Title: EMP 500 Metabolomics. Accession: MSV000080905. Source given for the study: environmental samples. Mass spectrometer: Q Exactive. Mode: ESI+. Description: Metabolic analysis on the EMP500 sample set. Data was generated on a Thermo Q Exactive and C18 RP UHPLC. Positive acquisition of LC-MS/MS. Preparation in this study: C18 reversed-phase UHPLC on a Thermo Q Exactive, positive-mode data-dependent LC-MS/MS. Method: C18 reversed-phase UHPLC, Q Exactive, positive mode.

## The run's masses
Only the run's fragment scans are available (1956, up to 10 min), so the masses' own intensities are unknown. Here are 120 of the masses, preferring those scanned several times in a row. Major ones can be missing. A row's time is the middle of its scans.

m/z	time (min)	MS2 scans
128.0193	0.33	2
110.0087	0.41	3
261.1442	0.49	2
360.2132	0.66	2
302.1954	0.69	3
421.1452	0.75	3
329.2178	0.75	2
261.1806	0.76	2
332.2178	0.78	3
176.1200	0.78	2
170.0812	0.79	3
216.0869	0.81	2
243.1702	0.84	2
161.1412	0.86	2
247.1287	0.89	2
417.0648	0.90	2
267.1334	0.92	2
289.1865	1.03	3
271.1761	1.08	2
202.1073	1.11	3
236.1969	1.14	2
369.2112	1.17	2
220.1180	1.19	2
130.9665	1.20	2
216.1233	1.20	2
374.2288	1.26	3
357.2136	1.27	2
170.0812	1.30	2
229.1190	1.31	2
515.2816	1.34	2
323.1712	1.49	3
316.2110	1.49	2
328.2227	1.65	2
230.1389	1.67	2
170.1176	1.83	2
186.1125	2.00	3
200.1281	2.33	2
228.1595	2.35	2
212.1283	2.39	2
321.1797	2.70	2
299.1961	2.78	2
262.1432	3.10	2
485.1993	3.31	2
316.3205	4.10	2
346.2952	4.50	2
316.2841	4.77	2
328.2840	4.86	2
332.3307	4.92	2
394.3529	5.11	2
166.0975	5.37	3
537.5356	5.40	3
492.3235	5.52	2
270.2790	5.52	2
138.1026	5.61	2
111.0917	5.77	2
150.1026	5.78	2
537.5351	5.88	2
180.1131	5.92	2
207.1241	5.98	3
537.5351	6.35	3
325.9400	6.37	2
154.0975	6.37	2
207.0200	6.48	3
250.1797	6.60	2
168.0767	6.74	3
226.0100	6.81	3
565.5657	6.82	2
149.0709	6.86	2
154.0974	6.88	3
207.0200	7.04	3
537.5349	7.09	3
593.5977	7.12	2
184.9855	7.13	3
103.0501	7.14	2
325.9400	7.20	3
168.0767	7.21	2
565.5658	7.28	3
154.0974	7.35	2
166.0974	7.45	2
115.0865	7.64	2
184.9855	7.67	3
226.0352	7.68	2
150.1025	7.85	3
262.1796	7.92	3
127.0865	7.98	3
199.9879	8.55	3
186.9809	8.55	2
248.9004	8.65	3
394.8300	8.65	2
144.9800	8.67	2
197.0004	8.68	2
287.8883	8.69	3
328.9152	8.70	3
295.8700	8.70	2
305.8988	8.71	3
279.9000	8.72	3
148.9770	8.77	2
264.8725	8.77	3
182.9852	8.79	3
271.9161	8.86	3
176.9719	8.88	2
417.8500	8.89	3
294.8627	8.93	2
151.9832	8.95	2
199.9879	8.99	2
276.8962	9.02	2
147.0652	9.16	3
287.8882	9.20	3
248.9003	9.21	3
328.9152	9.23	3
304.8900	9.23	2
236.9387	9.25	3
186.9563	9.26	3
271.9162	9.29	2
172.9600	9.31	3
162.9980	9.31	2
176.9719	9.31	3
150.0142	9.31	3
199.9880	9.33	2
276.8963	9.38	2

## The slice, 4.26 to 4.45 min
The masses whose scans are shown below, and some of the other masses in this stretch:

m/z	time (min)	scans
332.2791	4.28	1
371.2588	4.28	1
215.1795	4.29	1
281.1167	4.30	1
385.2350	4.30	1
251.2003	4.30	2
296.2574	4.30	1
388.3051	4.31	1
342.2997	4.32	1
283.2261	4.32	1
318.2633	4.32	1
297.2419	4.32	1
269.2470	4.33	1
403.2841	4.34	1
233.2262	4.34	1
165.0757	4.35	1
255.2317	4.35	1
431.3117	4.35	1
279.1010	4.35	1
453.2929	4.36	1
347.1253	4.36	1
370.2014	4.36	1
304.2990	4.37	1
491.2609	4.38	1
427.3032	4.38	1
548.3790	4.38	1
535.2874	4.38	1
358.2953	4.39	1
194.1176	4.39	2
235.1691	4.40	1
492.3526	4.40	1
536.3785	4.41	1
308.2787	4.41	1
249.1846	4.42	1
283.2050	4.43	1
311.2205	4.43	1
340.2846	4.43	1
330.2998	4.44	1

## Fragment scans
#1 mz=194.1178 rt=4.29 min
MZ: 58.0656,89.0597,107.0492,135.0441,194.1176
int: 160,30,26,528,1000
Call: Ion C11H16NO2+, likely [M]+ of C11H16NO2; structure open.
Candidates for C11H16NO2 [M]+, with the chance of each:
- (4-carboxyphenyl)methyl-trimethylazanium, C[N+](C)(C)Cc1ccc(C(=O)O)cc1 (0.57)
- (3-carboxyphenyl)methyl-trimethylazanium, C[N+](C)(C)Cc1cccc(C(=O)O)c1 (0.06)
- none of these (0.37)
Annotated peaks:
- 194.1176 = precursor
- 135.0441 = C8H7O2+
- 107.0492 = C7H7O+
- 58.0656 = C3H8N+

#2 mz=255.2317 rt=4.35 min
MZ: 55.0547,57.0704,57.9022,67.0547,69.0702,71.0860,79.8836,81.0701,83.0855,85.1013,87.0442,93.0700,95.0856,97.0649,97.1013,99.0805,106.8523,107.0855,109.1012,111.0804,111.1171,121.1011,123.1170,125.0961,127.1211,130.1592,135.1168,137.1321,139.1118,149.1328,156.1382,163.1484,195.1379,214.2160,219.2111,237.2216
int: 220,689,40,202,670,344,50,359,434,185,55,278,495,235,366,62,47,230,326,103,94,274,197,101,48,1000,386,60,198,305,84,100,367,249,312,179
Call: Ion formula C16H31O2+; adduct and structure open. Likely class: Fatty Acyls.
Annotated peaks:
- 237.2216 = C16H29O+
- 219.2111 = C16H27+
- 139.1118 = C9H15O+
- 137.1321 = C10H17+
- 135.1168 = C10H15+
- 125.0961 = C8H13O+
- 123.1170 = C9H15+
- 121.1011 = C9H13+
- 111.1171 = C8H15+
- 111.0804 = C7H11O+
- 109.1012 = C8H13+
- 107.0855 = C8H11+
- 99.0805 = C6H11O+
- 97.1013 = C7H13+
- 97.0649 = C6H9O+
- 95.0856 = C7H11+
- 93.0700 = C7H9+
- 87.0442 = C4H7O2+
- 85.1013 = C6H13+
- 83.0855 = C6H11+
- 81.0701 = C6H9+
- 71.0860 = C5H11+
- 69.0702 = C5H9+
- 67.0547 = C5H7+
- 57.0704 = C4H9+
- 55.0547 = C4H7+

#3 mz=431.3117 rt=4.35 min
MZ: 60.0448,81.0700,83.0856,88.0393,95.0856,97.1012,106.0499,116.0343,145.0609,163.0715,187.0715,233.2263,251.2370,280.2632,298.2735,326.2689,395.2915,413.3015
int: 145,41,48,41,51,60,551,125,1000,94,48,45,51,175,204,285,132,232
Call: Ion C22H43N2O6+, likely [M+H]+ of C22H42N2O6; structure open. Likely class: Carboxylic acids and derivatives.
Annotated peaks:
- 413.3015 = C22H41N2O5+
- 395.2915 = C22H39N2O4+
- 326.2689 = C19H36NO3+
- 298.2735 = C18H36NO2+
- 280.2632 = C18H34NO+
- 251.2370 = C17H31O+
- 233.2263 = C17H29+
- 187.0715 = C7H11N2O4+
- 163.0715 = C5H11N2O4+
- 145.0609 = C5H9N2O3+
- 116.0343 = C4H6NO3+
- 106.0499 = C3H8NO3+
- 97.1012 = C7H13+
- 95.0856 = C7H11+
- 88.0393 = C3H6NO2+
- 83.0856 = C6H11+
- 81.0700 = C6H9+
- 60.0448 = C2H6NO+

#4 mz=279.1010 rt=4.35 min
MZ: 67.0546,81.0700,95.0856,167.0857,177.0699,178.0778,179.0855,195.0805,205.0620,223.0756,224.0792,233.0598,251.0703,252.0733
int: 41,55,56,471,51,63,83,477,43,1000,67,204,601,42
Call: Ion C18H15O3+, likely [M+H]+ of C18H14O3; structure open.
Candidates for C18H14O3 [M+H]+, with the chance of each:
- 2-ethoxy-3-phenylnaphthalene-1,4-dione, CCOC1=C(c2ccccc2)C(=O)c2ccccc2C1=O (0.34)
- 2-ethoxy-6-phenylnaphthalene-1,4-dione, CCOC1=CC(=O)c2cc(-c3ccccc3)ccc2C1=O (0.12)
- 2-(4-ethoxyphenyl)naphthalene-1,4-dione, CCOc1ccc(C2=CC(=O)c3ccccc3C2=O)cc1 (0.05)
- 2-ethoxy-5-phenylnaphthalene-1,4-dione, CCOC1=CC(=O)c2c(cccc2-c2ccccc2)C1=O (0.03)
- none of these (0.46)
Annotated peaks:
- 251.0703 = C16H11O3+
- 233.0598 = C16H9O2+
- 223.0756 = C15H11O2+
- 195.0805 = C14H11O+
- 179.0855 = C14H11+
- 177.0699 = C14H9+
- 167.0857 = C13H11+
- 81.0700 = C6H9+
- 67.0546 = C5H7+

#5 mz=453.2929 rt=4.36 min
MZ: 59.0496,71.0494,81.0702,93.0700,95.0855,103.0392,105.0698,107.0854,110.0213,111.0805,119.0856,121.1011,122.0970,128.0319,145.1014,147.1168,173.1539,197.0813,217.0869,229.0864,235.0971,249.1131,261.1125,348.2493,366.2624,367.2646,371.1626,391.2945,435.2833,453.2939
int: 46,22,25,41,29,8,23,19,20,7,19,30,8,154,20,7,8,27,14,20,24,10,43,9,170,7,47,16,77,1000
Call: Appears at about the same time as scan 3, and together they fit one molecule, C22H42N2O6, as [M+H]+ there and [M+Na]+ here. So this ion is probably C22H42N2NaO6+.
Annotated peaks:
- 453.2939 = precursor
- 435.2833 = C22H40N2NaO5+
- 391.2945 = C21H40N2NaO3+
- 249.1131 = C14H17O4+
- 235.0971 = C13H15O4+
- 229.0864 = C14H13O3+
- 217.0869 = C13H13O3+
- 197.0813 = C10H13O4+
- 173.1539 = C10H21O2+
- 147.1168 = C11H15+
- 145.1014 = C11H13+
- 128.0319 = C3H7NNaO3+
- 122.0970 = C8H12N+
- 121.1011 = C9H13+
- 119.0856 = C9H11+
- 111.0805 = C7H11O+
- 110.0213 = C3H5NNaO2+
- 107.0854 = C8H11+
- 105.0698 = C8H9+
- 103.0392 = C4H7O3+
- 95.0855 = C7H11+
- 93.0700 = C7H9+
- 81.0702 = C6H9+
- 71.0494 = C4H7O+
- 59.0496 = C3H7O+

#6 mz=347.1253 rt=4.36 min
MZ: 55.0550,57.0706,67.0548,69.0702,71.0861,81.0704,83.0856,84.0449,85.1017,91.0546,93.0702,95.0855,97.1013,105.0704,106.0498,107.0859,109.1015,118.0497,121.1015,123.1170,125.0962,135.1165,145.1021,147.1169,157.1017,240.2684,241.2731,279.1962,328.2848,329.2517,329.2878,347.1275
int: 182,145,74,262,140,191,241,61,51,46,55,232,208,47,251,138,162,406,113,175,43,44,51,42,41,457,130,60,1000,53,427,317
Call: Ion formula C20H20NaO4+; adduct and structure open. This ion alone may not settle the call.

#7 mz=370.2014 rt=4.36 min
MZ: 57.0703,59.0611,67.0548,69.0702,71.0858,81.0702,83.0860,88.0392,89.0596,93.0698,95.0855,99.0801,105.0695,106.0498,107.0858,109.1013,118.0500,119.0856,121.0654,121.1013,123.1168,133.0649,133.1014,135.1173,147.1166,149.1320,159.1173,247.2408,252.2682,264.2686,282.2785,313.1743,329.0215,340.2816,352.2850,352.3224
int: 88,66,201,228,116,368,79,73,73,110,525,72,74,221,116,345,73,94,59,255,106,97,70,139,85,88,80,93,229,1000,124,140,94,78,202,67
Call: Ion formula probably C22H28NO4+. A better scan would help confirm this.
Annotated peaks:
- 159.1173 = C12H15+
- 149.1320 = C11H17+
- 147.1166 = C11H15+
- 135.1173 = C10H15+
- 133.1014 = C10H13+
- 133.0649 = C9H9O+
- 123.1168 = C9H15+
- 121.1013 = C9H13+
- 121.0654 = C8H9O+
- 119.0856 = C9H11+
- 109.1013 = C8H13+
- 107.0858 = C8H11+
- 105.0695 = C8H9+
- 99.0801 = C6H11O+
- 95.0855 = C7H11+
- 93.0698 = C7H9+
- 83.0860 = C6H11+
- 81.0702 = C6H9+
- 71.0858 = C5H11+
- 69.0702 = C5H9+
- 67.0548 = C5H7+
- 57.0703 = C4H9+

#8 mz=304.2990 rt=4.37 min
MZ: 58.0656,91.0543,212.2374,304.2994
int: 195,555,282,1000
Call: [M]+ of C21H38N; probably Benzododecinium, CCCCCCCCCCCC[N+](C)(C)Cc1ccccc1 or a near isomer. Likely class: Benzene and substituted derivatives.
Annotated peaks:
- 304.2994 = precursor
- 212.2374 = C14H30N+
- 91.0543 = C7H7+
- 58.0656 = C3H8N+

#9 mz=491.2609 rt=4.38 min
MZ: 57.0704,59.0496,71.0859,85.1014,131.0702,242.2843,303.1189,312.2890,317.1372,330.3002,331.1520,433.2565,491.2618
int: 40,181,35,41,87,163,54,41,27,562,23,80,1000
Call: Low-mass fragments fit 85.1014 C6H13+, 71.0859 C5H11+, 59.0496 C3H7O+, 57.0704 C4H9+. Formula candidates: C23H43N2O5S2+ 0.15.

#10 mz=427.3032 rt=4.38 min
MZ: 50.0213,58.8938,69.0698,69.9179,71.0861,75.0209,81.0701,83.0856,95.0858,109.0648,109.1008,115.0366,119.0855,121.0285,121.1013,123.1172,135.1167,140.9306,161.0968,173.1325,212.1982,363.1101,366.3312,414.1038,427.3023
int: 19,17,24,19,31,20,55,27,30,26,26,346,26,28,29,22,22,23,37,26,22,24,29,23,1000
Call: Ion C22H44NaO6+, likely [M+Na]+ of C22H44O6; structure open. A better scan would help confirm this.
Annotated peaks:
- 427.3023 = precursor
- 173.1325 = C13H17+
- 161.0968 = C11H13O+
- 135.1167 = C10H15+
- 123.1172 = C9H15+
- 121.1013 = C9H13+
- 121.0285 = C7H5O2+
- 119.0855 = C9H11+
- 115.0366 = C3H8NaO3+
- 109.1008 = C8H13+
- 109.0648 = C7H9O+
- 95.0858 = C7H11+
- 83.0856 = C6H11+
- 81.0701 = C6H9+
- 71.0861 = C5H11+
- 69.0698 = C5H9+

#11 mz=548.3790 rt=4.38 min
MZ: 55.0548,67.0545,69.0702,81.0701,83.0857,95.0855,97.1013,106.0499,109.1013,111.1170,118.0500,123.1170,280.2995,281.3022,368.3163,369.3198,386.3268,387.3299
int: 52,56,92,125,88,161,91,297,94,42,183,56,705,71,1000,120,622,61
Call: Ion C28H54NO9+, likely [M+H]+ of C28H53NO9; structure open.
Annotated peaks:
- 386.3268 = C22H44NO4+
- 368.3163 = C22H42NO3+
- 280.2995 = C19H38N+
- 123.1170 = C9H15+
- 118.0500 = C4H8NO3+
- 111.1170 = C8H15+
- 109.1013 = C8H13+
- 106.0499 = C3H8NO3+
- 97.1013 = C7H13+
- 95.0855 = C7H11+
- 83.0857 = C6H11+
- 81.0701 = C6H9+
- 69.0702 = C5H9+
- 67.0545 = C5H7+
- 55.0548 = C4H7+

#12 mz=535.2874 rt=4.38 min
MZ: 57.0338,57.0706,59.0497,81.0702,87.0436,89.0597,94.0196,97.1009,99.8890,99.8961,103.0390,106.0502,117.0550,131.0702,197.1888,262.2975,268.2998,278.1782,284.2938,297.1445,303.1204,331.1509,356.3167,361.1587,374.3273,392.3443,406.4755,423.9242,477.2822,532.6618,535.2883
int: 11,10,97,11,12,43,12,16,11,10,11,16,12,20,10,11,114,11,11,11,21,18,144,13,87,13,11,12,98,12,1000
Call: Ion formula probably C27H44NaO9+. A better scan would help confirm this.

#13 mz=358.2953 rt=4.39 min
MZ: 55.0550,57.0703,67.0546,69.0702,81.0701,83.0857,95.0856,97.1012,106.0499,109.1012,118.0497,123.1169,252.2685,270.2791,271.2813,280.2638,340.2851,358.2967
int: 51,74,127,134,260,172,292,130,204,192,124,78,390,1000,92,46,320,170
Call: Ion formula C20H40NO4+; adduct and structure open.
Annotated peaks:
- 358.2967 = precursor
- 340.2851 = C20H38NO3+
- 280.2638 = C18H34NO+
- 270.2791 = C17H36NO+
- 252.2685 = C17H34N+
- 123.1169 = C9H15+
- 118.0497 = C4H8NO3+
- 109.1012 = C8H13+
- 106.0499 = C3H8NO3+
- 97.1012 = C7H13+
- 95.0856 = C7H11+
- 83.0857 = C6H11+
- 81.0701 = C6H9+
- 69.0702 = C5H9+
- 67.0546 = C5H7+
- 57.0703 = C4H9+
- 55.0550 = C4H7+

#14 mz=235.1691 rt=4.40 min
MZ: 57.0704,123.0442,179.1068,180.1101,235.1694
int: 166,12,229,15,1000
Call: Tentatively 3,5-Ditert-butyl-4-hydroxybenzaldehyde, CC(C)(C)c1cc(C=O)cc(C(C)(C)C)c1O or a related isomer (C15H22O2, [M+H]+).
Candidates for C15H22O2 [M+H]+, with the chance of each:
- 3,5-Ditert-butyl-4-hydroxybenzaldehyde, CC(C)(C)c1cc(C=O)cc(C(C)(C)C)c1O (0.44)
- 3,5-Di-tert-butylsalicylaldehyde, CC(C)(C)c1cc(C=O)c(O)c(C(C)(C)C)c1 (0.06)
- none of these (0.50)
Annotated peaks:
- 235.1694 = precursor
- 179.1068 = C11H15O2+
- 123.0442 = C7H7O2+
- 57.0704 = C4H9+

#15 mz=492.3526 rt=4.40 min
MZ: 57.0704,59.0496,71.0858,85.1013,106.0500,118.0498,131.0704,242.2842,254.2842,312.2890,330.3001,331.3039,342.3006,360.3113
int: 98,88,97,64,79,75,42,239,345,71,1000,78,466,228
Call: Ion formula probably C25H50NO8+.
Candidates for C25H49NO8 [M+H]+, with the chance of each:
- CCCCCCCCCCCCCCCC(=O)NC(CO)COC1OC(CO)C(O)C(O)C1O (0.16)
- CCCCCCCCCCCCCCCC(O)C(COC1OC(CO)C(O)C(O)C1O)NC=O (0.15)
- none of these (0.69)
Annotated peaks:
- 360.3113 = C20H42NO4+
- 342.3006 = C20H40NO3+
- 330.3001 = C19H40NO3+
- 312.2890 = C19H38NO2+
- 254.2842 = C17H36N+
- 242.2842 = C16H36N+
- 131.0704 = C6H11O3+
- 118.0498 = C4H8NO3+
- 106.0500 = C3H8NO3+
- 85.1013 = C6H13+
- 71.0858 = C5H11+
- 59.0496 = C3H7O+
- 57.0704 = C4H9+

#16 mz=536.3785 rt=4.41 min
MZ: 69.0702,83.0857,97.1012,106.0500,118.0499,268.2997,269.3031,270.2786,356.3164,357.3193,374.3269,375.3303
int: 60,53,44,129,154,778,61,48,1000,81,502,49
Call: Tentatively the lipid HexCer 21:0;O3 (C27H53NO9, [M+H]+).
Annotated peaks:
- 374.3269 = C21H44NO4+
- 356.3164 = C21H42NO3+
- 270.2786 = C17H36NO+
- 268.2997 = C18H38N+
- 118.0499 = C4H8NO3+
- 106.0500 = C3H8NO3+
- 97.1012 = C7H13+
- 83.0857 = C6H11+
- 69.0702 = C5H9+

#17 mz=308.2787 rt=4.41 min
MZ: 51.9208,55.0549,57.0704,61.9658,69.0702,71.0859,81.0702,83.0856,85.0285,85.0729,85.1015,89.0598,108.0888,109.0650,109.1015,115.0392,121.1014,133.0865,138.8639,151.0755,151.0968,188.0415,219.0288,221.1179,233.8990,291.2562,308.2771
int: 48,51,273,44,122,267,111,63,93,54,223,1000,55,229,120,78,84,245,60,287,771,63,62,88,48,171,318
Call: Ion C16H38NO4+, likely [M+NH4]+ of C16H34O4; structure open. Likely class: Organooxygen compounds.
Candidates for C16H34O4 [M+NH4]+, with the chance of each:
- 2-[2-(2-decoxyethoxy)ethoxy]ethanol, CCCCCCCCCCOCCOCCOCCO (0.49)
- 2-[2-[2-(8-methylnonoxy)ethoxy]ethoxy]ethanol, CC(C)CCCCCCCOCCOCCOCCO (0.14)
- 2-[2-[2-(3-methylnonoxy)ethoxy]ethoxy]ethanol, CCCCCCC(C)CCOCCOCCOCCO (0.06)
- 2-[2-[2-(7-methylnonoxy)ethoxy]ethoxy]ethanol, CCC(C)CCCCCCOCCOCCOCCO (0.04)
- none of these (0.27)
Annotated peaks:
- 308.2771 = precursor
- 151.0968 = C6H15O4+
- 121.1014 = C9H13+
- 109.1015 = C8H13+
- 109.0650 = C7H9O+
- 85.1015 = C6H13+
- 85.0285 = C4H5O2+
- 83.0856 = C6H11+
- 81.0702 = C6H9+
- 71.0859 = C5H11+
- 69.0702 = C5H9+
- 57.0704 = C4H9+
- 55.0549 = C4H7+

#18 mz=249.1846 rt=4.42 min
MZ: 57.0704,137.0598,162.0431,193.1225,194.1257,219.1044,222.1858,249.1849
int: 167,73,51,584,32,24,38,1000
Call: Likely 3',5'-Bis(tert-butyl)-4'-hydroxyacetophenone, CC(=O)c1cc(C(C)(C)C)c(O)c(C(C)(C)C)c1 (C16H24O2, [M+H]+).
Candidates for C16H24O2 [M+H]+, with the chance of each:
- 3',5'-Bis(tert-butyl)-4'-hydroxyacetophenone, CC(=O)c1cc(C(C)(C)C)c(O)c(C(C)(C)C)c1 (0.74)
- 1-(3,5-ditert-butyl-2-hydroxyphenyl)ethanone, CC(=O)c1cc(C(C)(C)C)cc(C(C)(C)C)c1O (0.03)
- 7-tert-butyl-2,2,8-trimethyl-3,4-dihydrochromen-6-ol, Cc1c2c(cc(O)c1C(C)(C)C)CCC(C)(C)O2 (0.03)
- none of these (0.20)
Annotated peaks:
- 249.1849 = precursor
- 193.1225 = C12H17O2+ (*c1cc(C(C)=O)cc(C(C)(C)C)c1O)
- 137.0598 = C8H9O2+
- 57.0704 = C4H9+ (*C(C)(C)C)

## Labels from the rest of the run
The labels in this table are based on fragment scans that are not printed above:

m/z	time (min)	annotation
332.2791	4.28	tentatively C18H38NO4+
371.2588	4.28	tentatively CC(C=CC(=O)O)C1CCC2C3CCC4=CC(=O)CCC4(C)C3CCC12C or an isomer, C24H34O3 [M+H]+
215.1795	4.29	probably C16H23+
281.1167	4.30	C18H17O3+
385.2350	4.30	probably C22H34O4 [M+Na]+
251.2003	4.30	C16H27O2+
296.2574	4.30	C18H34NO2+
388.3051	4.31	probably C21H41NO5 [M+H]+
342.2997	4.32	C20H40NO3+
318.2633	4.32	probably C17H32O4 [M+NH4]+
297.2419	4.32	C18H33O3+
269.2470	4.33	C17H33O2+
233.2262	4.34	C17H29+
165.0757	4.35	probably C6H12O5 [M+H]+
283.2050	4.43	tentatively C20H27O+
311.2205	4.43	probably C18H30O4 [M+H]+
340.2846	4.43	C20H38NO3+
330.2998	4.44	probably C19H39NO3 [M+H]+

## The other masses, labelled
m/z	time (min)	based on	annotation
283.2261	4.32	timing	probably [M+H-H2O]+ of the molecule that gives 318.2633 (C17H32O4)
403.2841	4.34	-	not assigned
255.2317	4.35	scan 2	C16H31O2+
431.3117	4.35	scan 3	probably C22H42N2O6 [M+H]+
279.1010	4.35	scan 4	probably C18H14O3 [M+H]+
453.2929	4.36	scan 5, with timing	probably [M+Na]+ of the molecule that gives 431.3117 (C22H42N2O6)
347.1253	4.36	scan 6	probably C20H20NaO4+
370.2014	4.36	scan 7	tentatively C22H28NO4+
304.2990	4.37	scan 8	likely Benzododecinium or an isomer, C21H38N [M]+, usually a lab contaminant
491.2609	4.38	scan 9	not assigned
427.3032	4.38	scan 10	probably C22H44O6 [M+Na]+
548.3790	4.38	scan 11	probably C28H53NO9 [M+H]+
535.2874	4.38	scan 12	tentatively C27H44NaO9+
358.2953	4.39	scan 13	C20H40NO4+
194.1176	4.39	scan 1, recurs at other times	probably C11H16NO2 [M]+ (perhaps background, or a peak's tail)
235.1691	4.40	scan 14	tentatively 3,5-Ditert-butyl-4-hydroxybenzaldehyde or an isomer, C15H22O2 [M+H]+, usually a lab contaminant
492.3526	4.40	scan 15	tentatively C25H50NO8+
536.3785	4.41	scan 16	tentatively HexCer 21:0;O3, C27H53NO9 [M+H]+
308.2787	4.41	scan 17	probably C16H34O4 [M+NH4]+
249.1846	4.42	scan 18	likely 3',5'-Bis(tert-butyl)-4'-hydroxyacetophenone, C16H24O2 [M+H]+, usually a lab contaminant

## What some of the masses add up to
- At 4.32 min, 2 masses probably come from one molecule, C17H32O4: 318.2633 [M+NH4]+ and 283.2261 [M+H-H2O]+.
- At 4.35 min, 2 masses probably come from one molecule, C22H42N2O6: 431.3117 [M+H]+ and 453.2929 [M+Na]+.